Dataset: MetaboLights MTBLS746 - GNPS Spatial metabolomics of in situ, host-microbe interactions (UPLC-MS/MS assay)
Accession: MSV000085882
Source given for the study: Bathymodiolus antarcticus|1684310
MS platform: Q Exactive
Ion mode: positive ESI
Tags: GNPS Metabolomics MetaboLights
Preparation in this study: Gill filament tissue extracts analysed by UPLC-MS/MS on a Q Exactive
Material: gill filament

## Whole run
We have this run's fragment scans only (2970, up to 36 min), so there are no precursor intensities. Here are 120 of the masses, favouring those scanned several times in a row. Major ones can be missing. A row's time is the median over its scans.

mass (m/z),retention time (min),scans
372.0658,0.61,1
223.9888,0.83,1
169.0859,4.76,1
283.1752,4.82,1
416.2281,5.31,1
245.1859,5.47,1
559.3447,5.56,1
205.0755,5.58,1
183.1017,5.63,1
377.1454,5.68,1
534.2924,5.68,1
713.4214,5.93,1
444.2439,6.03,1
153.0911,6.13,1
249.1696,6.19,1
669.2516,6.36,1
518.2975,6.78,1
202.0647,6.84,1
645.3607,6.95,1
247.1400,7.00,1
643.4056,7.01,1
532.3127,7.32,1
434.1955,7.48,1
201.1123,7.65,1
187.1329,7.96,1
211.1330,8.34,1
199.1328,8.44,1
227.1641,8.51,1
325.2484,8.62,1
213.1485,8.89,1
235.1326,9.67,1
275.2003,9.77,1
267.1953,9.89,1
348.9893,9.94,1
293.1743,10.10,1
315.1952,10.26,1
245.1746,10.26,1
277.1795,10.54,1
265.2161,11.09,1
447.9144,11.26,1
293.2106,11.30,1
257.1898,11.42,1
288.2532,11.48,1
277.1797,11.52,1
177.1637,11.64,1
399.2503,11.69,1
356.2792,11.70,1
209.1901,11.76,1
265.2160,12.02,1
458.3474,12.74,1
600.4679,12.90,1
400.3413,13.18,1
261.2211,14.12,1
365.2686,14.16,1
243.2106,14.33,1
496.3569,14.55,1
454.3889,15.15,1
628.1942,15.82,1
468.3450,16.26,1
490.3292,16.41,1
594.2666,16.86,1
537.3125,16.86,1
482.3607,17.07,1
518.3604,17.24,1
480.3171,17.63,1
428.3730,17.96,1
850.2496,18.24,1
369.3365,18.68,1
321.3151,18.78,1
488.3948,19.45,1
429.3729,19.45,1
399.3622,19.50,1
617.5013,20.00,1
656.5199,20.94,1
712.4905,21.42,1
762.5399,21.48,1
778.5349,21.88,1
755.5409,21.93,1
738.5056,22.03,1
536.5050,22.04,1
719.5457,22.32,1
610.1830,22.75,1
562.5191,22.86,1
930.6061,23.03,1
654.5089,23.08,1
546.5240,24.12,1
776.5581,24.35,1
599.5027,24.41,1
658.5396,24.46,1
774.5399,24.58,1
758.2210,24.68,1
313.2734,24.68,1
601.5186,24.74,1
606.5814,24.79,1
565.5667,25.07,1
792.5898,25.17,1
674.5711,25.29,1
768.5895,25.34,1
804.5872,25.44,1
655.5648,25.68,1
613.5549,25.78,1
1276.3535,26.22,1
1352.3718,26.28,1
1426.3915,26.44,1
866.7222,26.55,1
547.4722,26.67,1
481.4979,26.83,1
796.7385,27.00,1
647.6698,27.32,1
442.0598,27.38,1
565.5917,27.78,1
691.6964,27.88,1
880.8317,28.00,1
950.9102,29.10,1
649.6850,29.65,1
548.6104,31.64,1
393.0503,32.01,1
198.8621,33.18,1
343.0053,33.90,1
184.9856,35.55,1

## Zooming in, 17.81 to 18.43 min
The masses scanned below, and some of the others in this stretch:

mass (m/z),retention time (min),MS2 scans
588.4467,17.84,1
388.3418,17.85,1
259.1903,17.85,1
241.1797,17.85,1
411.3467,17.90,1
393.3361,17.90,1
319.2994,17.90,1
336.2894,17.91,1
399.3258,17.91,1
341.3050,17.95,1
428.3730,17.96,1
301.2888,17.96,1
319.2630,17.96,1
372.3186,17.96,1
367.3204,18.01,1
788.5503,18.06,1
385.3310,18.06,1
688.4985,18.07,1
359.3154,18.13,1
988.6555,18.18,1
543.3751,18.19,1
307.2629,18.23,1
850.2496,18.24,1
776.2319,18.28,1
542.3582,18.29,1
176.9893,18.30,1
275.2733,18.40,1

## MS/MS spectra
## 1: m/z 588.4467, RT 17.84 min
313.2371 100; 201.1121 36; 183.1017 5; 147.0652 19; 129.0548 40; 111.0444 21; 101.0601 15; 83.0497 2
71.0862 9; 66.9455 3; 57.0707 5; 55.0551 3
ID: C32H62NO8+; most likely C32H58O8 as [M+NH4]+. No structure assigned. Confidence 0.98.
Fragment ions: 201.1121 C10H17O4+; 183.1017 C10H15O3+; 147.0652 C6H11O4+; 129.0548 C6H9O3+; 111.0444 C6H7O2+; 101.0601 C5H9O2+; 71.0862 C5H11+; 57.0707 C4H9+

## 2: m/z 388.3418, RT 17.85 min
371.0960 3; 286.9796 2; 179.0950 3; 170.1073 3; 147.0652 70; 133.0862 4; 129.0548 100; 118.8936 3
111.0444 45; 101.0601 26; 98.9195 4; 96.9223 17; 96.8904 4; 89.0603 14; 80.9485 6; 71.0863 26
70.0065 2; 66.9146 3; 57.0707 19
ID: Di(2-ethylhexyl) adipate, CCCCC(CC)COC(=O)CCCCC(=O)OCC(CC)CCCC; C22H42O4, [M+NH4]+. No standard was run. Confidence 0.92. Class: Fatty Acyls.
Chance of each structure for C22H42O4 [M+NH4]+: Di(2-ethylhexyl) adipate, CCCCC(CC)COC(=O)CCCCC(=O)OCC(CC)CCCC 0.92; something else 0.08
Fragment ions: 147.0652 C6H11O4+; 129.0548 C6H9O3+; 111.0444 C6H7O2+; 101.0601 C5H9O2+; 71.0863 C5H11+; 57.0707 C4H9+ from *CCCC

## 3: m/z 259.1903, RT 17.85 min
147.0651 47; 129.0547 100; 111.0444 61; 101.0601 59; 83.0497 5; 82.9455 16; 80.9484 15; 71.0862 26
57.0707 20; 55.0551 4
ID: [M+H]+ of C14H26O4; probably Mono(2-ethylhexyl) adipate, CCCCC(CC)COC(=O)CCCCC(=O)O or a near isomer. Confidence 0.83. Class: Fatty Acyls.
Chance of each structure for C14H26O4 [M+H]+: Mono(2-ethylhexyl) adipate, CCCCC(CC)COC(=O)CCCCC(=O)O 0.40; Diisobutyl adipate, CC(C)COC(=O)CCCCC(=O)OCC(C)C 0.04; something else 0.56
Fragment ions: 147.0651 C6H11O4+; 129.0547 C6H9O3+; 111.0444 C6H7O2+; 101.0601 C5H9O2+; 83.0497 C5H7O+; 71.0862 C5H11+; 57.0707 C4H9+

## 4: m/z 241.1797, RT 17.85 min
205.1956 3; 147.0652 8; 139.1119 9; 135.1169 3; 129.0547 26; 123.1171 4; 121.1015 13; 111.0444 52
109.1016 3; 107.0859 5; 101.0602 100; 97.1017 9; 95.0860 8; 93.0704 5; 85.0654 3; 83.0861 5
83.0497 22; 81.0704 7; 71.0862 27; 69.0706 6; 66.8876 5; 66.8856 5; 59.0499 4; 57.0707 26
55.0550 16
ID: Comes out with scan 3, and together they fit one molecule, C14H26O4, as [M+H]+ there and [M+H-H2O]+ here. That would make the ion C14H25O3+.
Fragment ions: 139.1119 C9H15O+; 129.0547 C6H9O3+; 121.1015 C9H13+; 111.0444 C6H7O2+; 107.0859 C8H11+; 101.0602 C5H9O2+; 97.1017 C7H13+; 95.0860 C7H11+; 93.0704 C7H9+; 83.0861 C6H11+; 83.0497 C5H7O+; 81.0704 C6H9+; 71.0862 C5H11+; 69.0706 C5H9+; 57.0707 C4H9+; 55.0550 C4H7+

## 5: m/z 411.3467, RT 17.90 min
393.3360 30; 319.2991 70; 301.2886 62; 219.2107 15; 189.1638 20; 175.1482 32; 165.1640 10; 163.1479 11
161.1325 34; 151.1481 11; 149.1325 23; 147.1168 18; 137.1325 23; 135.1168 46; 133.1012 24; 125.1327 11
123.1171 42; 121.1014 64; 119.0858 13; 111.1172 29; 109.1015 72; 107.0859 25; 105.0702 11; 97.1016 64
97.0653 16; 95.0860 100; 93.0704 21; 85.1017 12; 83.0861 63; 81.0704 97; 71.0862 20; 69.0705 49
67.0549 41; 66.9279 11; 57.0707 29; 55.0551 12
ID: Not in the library, but it fragments like MG 18:1 offset by +54.0470 = +C4H6. That gives C25H46O4 ([M+H]+). The scaffold is a hypothesis.
Fragment ions: 219.2107 C16H27+; 189.1638 C14H21+; 175.1482 C13H19+; 165.1640 C12H21+; 163.1479 C12H19+; 161.1325 C12H17+; 151.1481 C11H19+; 149.1325 C11H17+; 147.1168 C11H15+; 137.1325 C10H17+; 135.1168 C10H15+; 133.1012 C10H13+; 125.1327 C9H17+; 123.1171 C9H15+; 121.1014 C9H13+; 111.1172 C8H15+; 109.1015 C8H13+; 107.0859 C8H11+; 97.1016 C7H13+; 97.0653 C6H9O+; 95.0860 C7H11+; 93.0704 C7H9+; 85.1017 C6H13+; 83.0861 C6H11+; 81.0704 C6H9+; 71.0862 C5H11+; 69.0705 C5H9+; 67.0549 C5H7+; 57.0707 C4H9+; 55.0551 C4H7+

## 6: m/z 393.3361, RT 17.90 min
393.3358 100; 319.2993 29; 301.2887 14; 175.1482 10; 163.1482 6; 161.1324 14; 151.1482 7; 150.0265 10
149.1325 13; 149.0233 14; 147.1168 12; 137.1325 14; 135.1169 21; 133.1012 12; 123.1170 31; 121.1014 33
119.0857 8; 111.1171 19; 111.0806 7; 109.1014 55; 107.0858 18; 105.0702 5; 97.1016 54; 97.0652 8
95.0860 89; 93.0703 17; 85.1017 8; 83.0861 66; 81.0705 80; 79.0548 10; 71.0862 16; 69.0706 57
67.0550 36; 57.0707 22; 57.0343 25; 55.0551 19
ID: Appears at about the same time as scan 5, and together they fit one molecule, C25H46O4, as [M+H]+ there and [M+H-H2O]+ here. That would make the ion C25H45O3+.
Fragment ions: 393.3358 C25H45O3+ (precursor); 175.1482 C13H19+; 163.1482 C12H19+; 161.1324 C12H17+; 151.1482 C11H19+; 149.1325 C11H17+; 147.1168 C11H15+; 137.1325 C10H17+; 135.1169 C10H15+; 133.1012 C10H13+; 123.1170 C9H15+; 121.1014 C9H13+; 119.0857 C9H11+; 111.1171 C8H15+; 111.0806 C7H11O+; 109.1014 C8H13+; 107.0858 C8H11+; 105.0702 C8H9+; 97.1016 C7H13+; 97.0652 C6H9O+; 95.0860 C7H11+; 93.0703 C7H9+; 85.1017 C6H13+; 83.0861 C6H11+; 81.0705 C6H9+; 79.0548 C6H7+; 71.0862 C5H11+; 69.0706 C5H9+; 67.0550 C5H7+; 57.0707 C4H9+; 57.0343 C3H5O+; 55.0551 C4H7+

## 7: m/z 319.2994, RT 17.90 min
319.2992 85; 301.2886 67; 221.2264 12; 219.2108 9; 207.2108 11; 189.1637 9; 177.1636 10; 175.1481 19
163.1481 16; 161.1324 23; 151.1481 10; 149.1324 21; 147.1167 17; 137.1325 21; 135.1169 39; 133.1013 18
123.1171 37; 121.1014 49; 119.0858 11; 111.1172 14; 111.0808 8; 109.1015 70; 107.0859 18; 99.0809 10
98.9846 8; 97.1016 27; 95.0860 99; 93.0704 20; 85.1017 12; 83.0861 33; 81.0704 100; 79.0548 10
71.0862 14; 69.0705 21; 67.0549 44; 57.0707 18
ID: The ion is C22H39O+. Confidence 1.00.
Fragment ions: 319.2992 C22H39O+ (precursor); 221.2264 C16H29+; 219.2108 C16H27+; 207.2108 C15H27+; 189.1637 C14H21+; 177.1636 C13H21+; 175.1481 C13H19+; 163.1481 C12H19+; 161.1324 C12H17+; 151.1481 C11H19+; 149.1324 C11H17+; 147.1167 C11H15+; 137.1325 C10H17+; 135.1169 C10H15+; 133.1013 C10H13+; 123.1171 C9H15+; 121.1014 C9H13+; 119.0858 C9H11+; 111.1172 C8H15+; 111.0808 C7H11O+; 109.1015 C8H13+; 107.0859 C8H11+; 99.0809 C6H11O+; 97.1016 C7H13+; 95.0860 C7H11+; 93.0704 C7H9+; 85.1017 C6H13+; 83.0861 C6H11+; 81.0704 C6H9+; 79.0548 C6H7+; 71.0862 C5H11+; 69.0705 C5H9+; 67.0549 C5H7+; 57.0707 C4H9+

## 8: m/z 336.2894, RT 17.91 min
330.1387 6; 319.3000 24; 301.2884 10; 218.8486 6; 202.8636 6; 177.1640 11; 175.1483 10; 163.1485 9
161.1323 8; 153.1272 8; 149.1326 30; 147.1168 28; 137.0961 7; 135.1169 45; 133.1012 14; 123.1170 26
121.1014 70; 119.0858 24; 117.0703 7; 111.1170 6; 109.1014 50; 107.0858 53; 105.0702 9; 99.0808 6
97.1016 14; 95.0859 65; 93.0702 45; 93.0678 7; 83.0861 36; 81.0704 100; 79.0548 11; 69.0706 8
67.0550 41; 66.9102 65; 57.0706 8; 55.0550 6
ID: The ion is C21H38NO2+. Confidence 1.00.
Fragment ions: 177.1640 C13H21+; 175.1483 C13H19+; 163.1485 C12H19+; 161.1323 C12H17+; 153.1272 C10H17O+; 149.1326 C11H17+; 147.1168 C11H15+; 137.0961 C9H13O+; 135.1169 C10H15+; 133.1012 C10H13+; 123.1170 C9H15+; 121.1014 C9H13+; 119.0858 C9H11+; 117.0703 C9H9+; 111.1170 C8H15+; 109.1014 C8H13+; 107.0858 C8H11+; 105.0702 C8H9+; 99.0808 C6H11O+; 97.1016 C7H13+; 95.0859 C7H11+; 93.0702 C7H9+; 83.0861 C6H11+; 81.0704 C6H9+; 79.0548 C6H7+; 69.0706 C5H9+; 67.0550 C5H7+; 57.0706 C4H9+; 55.0550 C4H7+

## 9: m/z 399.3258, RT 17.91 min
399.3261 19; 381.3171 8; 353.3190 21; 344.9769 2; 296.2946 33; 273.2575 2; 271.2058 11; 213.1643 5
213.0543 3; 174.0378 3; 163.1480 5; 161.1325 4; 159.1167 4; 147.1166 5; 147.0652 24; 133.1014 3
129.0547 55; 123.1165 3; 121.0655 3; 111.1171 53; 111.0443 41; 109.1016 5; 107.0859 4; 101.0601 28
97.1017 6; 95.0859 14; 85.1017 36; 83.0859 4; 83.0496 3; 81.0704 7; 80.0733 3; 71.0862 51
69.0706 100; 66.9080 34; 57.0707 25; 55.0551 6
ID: The ion is C27H43O2+. Confidence 0.99.
Fragment ions: 399.3261 C27H43O2+ (precursor); 381.3171 C27H41O+; 271.2058 C19H27O+; 213.1643 C16H21+; 163.1480 C12H19+; 159.1167 C12H15+; 147.1166 C11H15+; 111.1171 C8H15+; 111.0443 C6H7O2+; 109.1016 C8H13+; 107.0859 C8H11+; 101.0601 C5H9O2+; 97.1017 C7H13+; 95.0859 C7H11+; 85.1017 C6H13+; 83.0859 C6H11+; 81.0704 C6H9+; 71.0862 C5H11+; 69.0706 C5H9+; 57.0707 C4H9+; 55.0551 C4H7+

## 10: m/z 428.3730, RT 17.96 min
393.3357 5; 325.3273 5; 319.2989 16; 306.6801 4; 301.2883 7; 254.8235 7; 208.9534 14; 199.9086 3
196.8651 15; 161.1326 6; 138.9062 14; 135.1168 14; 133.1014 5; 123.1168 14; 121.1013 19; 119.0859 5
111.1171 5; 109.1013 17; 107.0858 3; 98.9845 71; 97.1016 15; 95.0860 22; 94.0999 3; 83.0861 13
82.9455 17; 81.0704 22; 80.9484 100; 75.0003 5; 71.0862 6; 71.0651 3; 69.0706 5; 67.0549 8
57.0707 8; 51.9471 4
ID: Elutes with scan 5, and together they fit one molecule, C25H46O4, as [M+H]+ there and [M+NH4]+ here. The ion is then C25H50NO4+.

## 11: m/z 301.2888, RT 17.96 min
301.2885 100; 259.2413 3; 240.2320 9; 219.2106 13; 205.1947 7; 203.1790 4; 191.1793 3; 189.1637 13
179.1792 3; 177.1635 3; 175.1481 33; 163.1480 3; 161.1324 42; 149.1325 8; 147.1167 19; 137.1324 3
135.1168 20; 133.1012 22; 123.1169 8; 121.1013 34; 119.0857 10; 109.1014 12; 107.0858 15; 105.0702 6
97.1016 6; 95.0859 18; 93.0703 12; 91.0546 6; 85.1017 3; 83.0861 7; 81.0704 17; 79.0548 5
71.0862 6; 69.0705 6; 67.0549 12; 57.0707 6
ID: The ion is C22H37+. Confidence 0.97.
Fragment ions: 301.2885 C22H37+ (precursor); 219.2106 C16H27+; 205.1947 C15H25+; 191.1793 C14H23+; 189.1637 C14H21+; 179.1792 C13H23+; 177.1635 C13H21+; 175.1481 C13H19+; 163.1480 C12H19+; 161.1324 C12H17+; 149.1325 C11H17+; 147.1167 C11H15+; 137.1324 C10H17+; 135.1168 C10H15+; 133.1012 C10H13+; 123.1169 C9H15+; 121.1013 C9H13+; 119.0857 C9H11+; 109.1014 C8H13+; 107.0858 C8H11+; 105.0702 C8H9+; 97.1016 C7H13+; 95.0859 C7H11+; 93.0703 C7H9+; 91.0546 C7H7+; 85.1017 C6H13+; 83.0861 C6H11+; 81.0704 C6H9+; 79.0548 C6H7+; 71.0862 C5H11+; 69.0705 C5H9+; 67.0549 C5H7+; 57.0707 C4H9+

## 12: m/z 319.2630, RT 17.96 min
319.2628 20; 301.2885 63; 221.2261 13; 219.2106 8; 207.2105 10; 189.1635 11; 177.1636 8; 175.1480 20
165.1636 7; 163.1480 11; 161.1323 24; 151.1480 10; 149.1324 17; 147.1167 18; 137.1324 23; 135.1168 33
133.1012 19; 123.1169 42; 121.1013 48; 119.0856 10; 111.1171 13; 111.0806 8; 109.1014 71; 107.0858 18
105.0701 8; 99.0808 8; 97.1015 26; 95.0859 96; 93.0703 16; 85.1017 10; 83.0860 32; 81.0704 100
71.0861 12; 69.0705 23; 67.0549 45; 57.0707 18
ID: The ion is C21H35O2+. Confidence 1.00.
Fragment ions: 319.2628 C21H35O2+ (precursor); 221.2261 C16H29+; 219.2106 C16H27+; 207.2105 C15H27+; 189.1635 C14H21+; 177.1636 C13H21+; 175.1480 C13H19+; 165.1636 C12H21+; 163.1480 C12H19+; 161.1323 C12H17+; 151.1480 C11H19+; 149.1324 C11H17+; 147.1167 C11H15+; 137.1324 C10H17+; 135.1168 C10H15+; 133.1012 C10H13+; 123.1169 C9H15+; 121.1013 C9H13+; 119.0856 C9H11+; 111.1171 C8H15+; 111.0806 C7H11O+; 109.1014 C8H13+; 107.0858 C8H11+; 105.0701 C8H9+; 99.0808 C6H11O+; 97.1015 C7H13+; 95.0859 C7H11+; 93.0703 C7H9+; 85.1017 C6H13+; 83.0860 C6H11+; 81.0704 C6H9+; 71.0861 C5H11+; 69.0705 C5H9+; 67.0549 C5H7+; 57.0707 C4H9+

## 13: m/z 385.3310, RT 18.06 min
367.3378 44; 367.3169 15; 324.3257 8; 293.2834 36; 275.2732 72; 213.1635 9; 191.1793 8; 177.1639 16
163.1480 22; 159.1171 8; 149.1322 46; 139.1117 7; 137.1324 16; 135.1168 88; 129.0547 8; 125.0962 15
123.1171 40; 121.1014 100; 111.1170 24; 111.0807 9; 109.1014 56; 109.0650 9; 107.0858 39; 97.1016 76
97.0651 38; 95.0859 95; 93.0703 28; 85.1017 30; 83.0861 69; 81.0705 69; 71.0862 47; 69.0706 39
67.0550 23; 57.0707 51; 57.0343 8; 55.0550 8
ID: C23H45O4+; most likely C23H44O4 as [M+H]+. No structure assigned. Confidence 0.93.
Fragment ions: 275.2732 C20H35+; 191.1793 C14H23+; 177.1639 C13H21+; 163.1480 C12H19+; 159.1171 C12H15+; 149.1322 C11H17+; 139.1117 C9H15O+; 137.1324 C10H17+; 135.1168 C10H15+; 129.0547 C6H9O3+; 125.0962 C8H13O+; 123.1171 C9H15+; 121.1014 C9H13+; 111.1170 C8H15+; 111.0807 C7H11O+; 109.1014 C8H13+; 109.0650 C7H9O+; 107.0858 C8H11+; 97.1016 C7H13+; 97.0651 C6H9O+; 95.0859 C7H11+; 93.0703 C7H9+; 85.1017 C6H13+; 83.0861 C6H11+; 81.0705 C6H9+; 71.0862 C5H11+; 69.0706 C5H9+; 67.0550 C5H7+; 57.0707 C4H9+; 57.0343 C3H5O+; 55.0550 C4H7+

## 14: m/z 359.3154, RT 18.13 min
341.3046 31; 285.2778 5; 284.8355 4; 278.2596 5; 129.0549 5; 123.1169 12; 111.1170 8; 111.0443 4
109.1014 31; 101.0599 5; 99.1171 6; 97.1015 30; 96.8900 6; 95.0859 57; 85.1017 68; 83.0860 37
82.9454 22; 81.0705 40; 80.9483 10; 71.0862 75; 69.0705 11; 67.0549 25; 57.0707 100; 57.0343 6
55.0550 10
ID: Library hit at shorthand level: MG 18:0 | C21H42O4 | [M+H]+. Class: monoacylglycerol.
Fragment ions: 123.1169 C9H15+; 111.1170 C8H15+; 109.1014 C8H13+; 99.1171 C7H15+; 97.1015 C7H13+; 95.0859 C7H11+; 85.1017 C6H13+; 83.0860 C6H11+; 81.0705 C6H9+; 71.0862 C5H11+; 69.0705 C5H9+; 67.0549 C5H7+; 57.0707 C4H9+; 57.0343 C3H5O+; 55.0550 C4H7+

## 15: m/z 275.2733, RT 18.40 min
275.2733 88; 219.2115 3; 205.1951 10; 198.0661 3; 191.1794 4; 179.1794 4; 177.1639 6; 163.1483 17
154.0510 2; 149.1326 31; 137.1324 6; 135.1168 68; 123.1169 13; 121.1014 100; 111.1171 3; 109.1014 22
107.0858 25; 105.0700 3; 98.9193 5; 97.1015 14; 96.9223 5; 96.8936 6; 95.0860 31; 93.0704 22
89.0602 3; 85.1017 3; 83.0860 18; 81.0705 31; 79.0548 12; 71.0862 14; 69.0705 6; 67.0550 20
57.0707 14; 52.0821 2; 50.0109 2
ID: The ion is C20H35+. Confidence 1.00.
Fragment ions: 275.2733 C20H35+ (precursor); 205.1951 C15H25+; 191.1794 C14H23+; 179.1794 C13H23+; 177.1639 C13H21+; 163.1483 C12H19+; 149.1326 C11H17+; 137.1324 C10H17+; 135.1168 C10H15+; 123.1169 C9H15+; 121.1014 C9H13+; 109.1014 C8H13+; 107.0858 C8H11+; 97.1015 C7H13+; 95.0860 C7H11+; 93.0704 C7H9+; 83.0860 C6H11+; 81.0705 C6H9+; 79.0548 C6H7+; 71.0862 C5H11+; 69.0705 C5H9+; 67.0550 C5H7+; 57.0707 C4H9+

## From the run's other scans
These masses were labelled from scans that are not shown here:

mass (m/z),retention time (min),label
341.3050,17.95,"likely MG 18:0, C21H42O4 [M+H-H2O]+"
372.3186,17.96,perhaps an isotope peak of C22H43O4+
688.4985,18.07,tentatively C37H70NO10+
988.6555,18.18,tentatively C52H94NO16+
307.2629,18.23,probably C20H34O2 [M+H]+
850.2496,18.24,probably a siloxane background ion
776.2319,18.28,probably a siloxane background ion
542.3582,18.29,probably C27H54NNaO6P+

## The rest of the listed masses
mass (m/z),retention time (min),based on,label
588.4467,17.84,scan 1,probably C32H58O8 [M+NH4]+
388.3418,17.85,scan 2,"Di(2-ethylhexyl) adipate, C22H42O4 [M+NH4]+, usually a lab contaminant"
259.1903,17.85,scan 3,"likely Mono(2-ethylhexyl) adipate or an isomer, C14H26O4 [M+H]+, usually a lab contaminant"
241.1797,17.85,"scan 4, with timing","probably [M+H-H2O]+ of the molecule that gives 259.1903 (likely Mono(2-ethylhexyl) adipate or an isomer), usually a lab contaminant"
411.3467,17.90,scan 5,probably C25H46O4 [M+H]+
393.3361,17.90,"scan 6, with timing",probably [M+H-H2O]+ of the molecule that gives 411.3467 (C25H46O4)
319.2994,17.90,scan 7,C22H39O+
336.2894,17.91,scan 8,C21H38NO2+
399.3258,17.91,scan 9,C27H43O2+
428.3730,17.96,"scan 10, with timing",probably [M+NH4]+ of the molecule that gives 411.3467 (C25H46O4)
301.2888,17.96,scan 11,C22H37+
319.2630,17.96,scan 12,C21H35O2+
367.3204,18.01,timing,probably [M+H-H2O]+ of the molecule that gives 385.3310 (C23H44O4)
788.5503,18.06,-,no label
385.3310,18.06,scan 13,probably C23H44O4 [M+H]+
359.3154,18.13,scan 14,"putatively MG 18:0, C21H42O4 [M+H]+"
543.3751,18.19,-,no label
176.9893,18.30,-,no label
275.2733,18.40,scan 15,C20H35+

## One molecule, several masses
- At 17.85 min, 2 masses probably come from one molecule, likely Mono(2-ethylhexyl) adipate or an isomer (C14H26O4), usually a lab contaminant: 259.1903 [M+H]+ and 241.1797 [M+H-H2O]+.
- At 17.90 min, 3 masses probably come from one molecule, C25H46O4: 411.3467 [M+H]+, 428.3730 [M+NH4]+ and 393.3361 [M+H-H2O]+.
- At 18.06 min, 2 masses probably come from one molecule, C23H44O4: 385.3310 [M+H]+ and 367.3204 [M+H-H2O]+.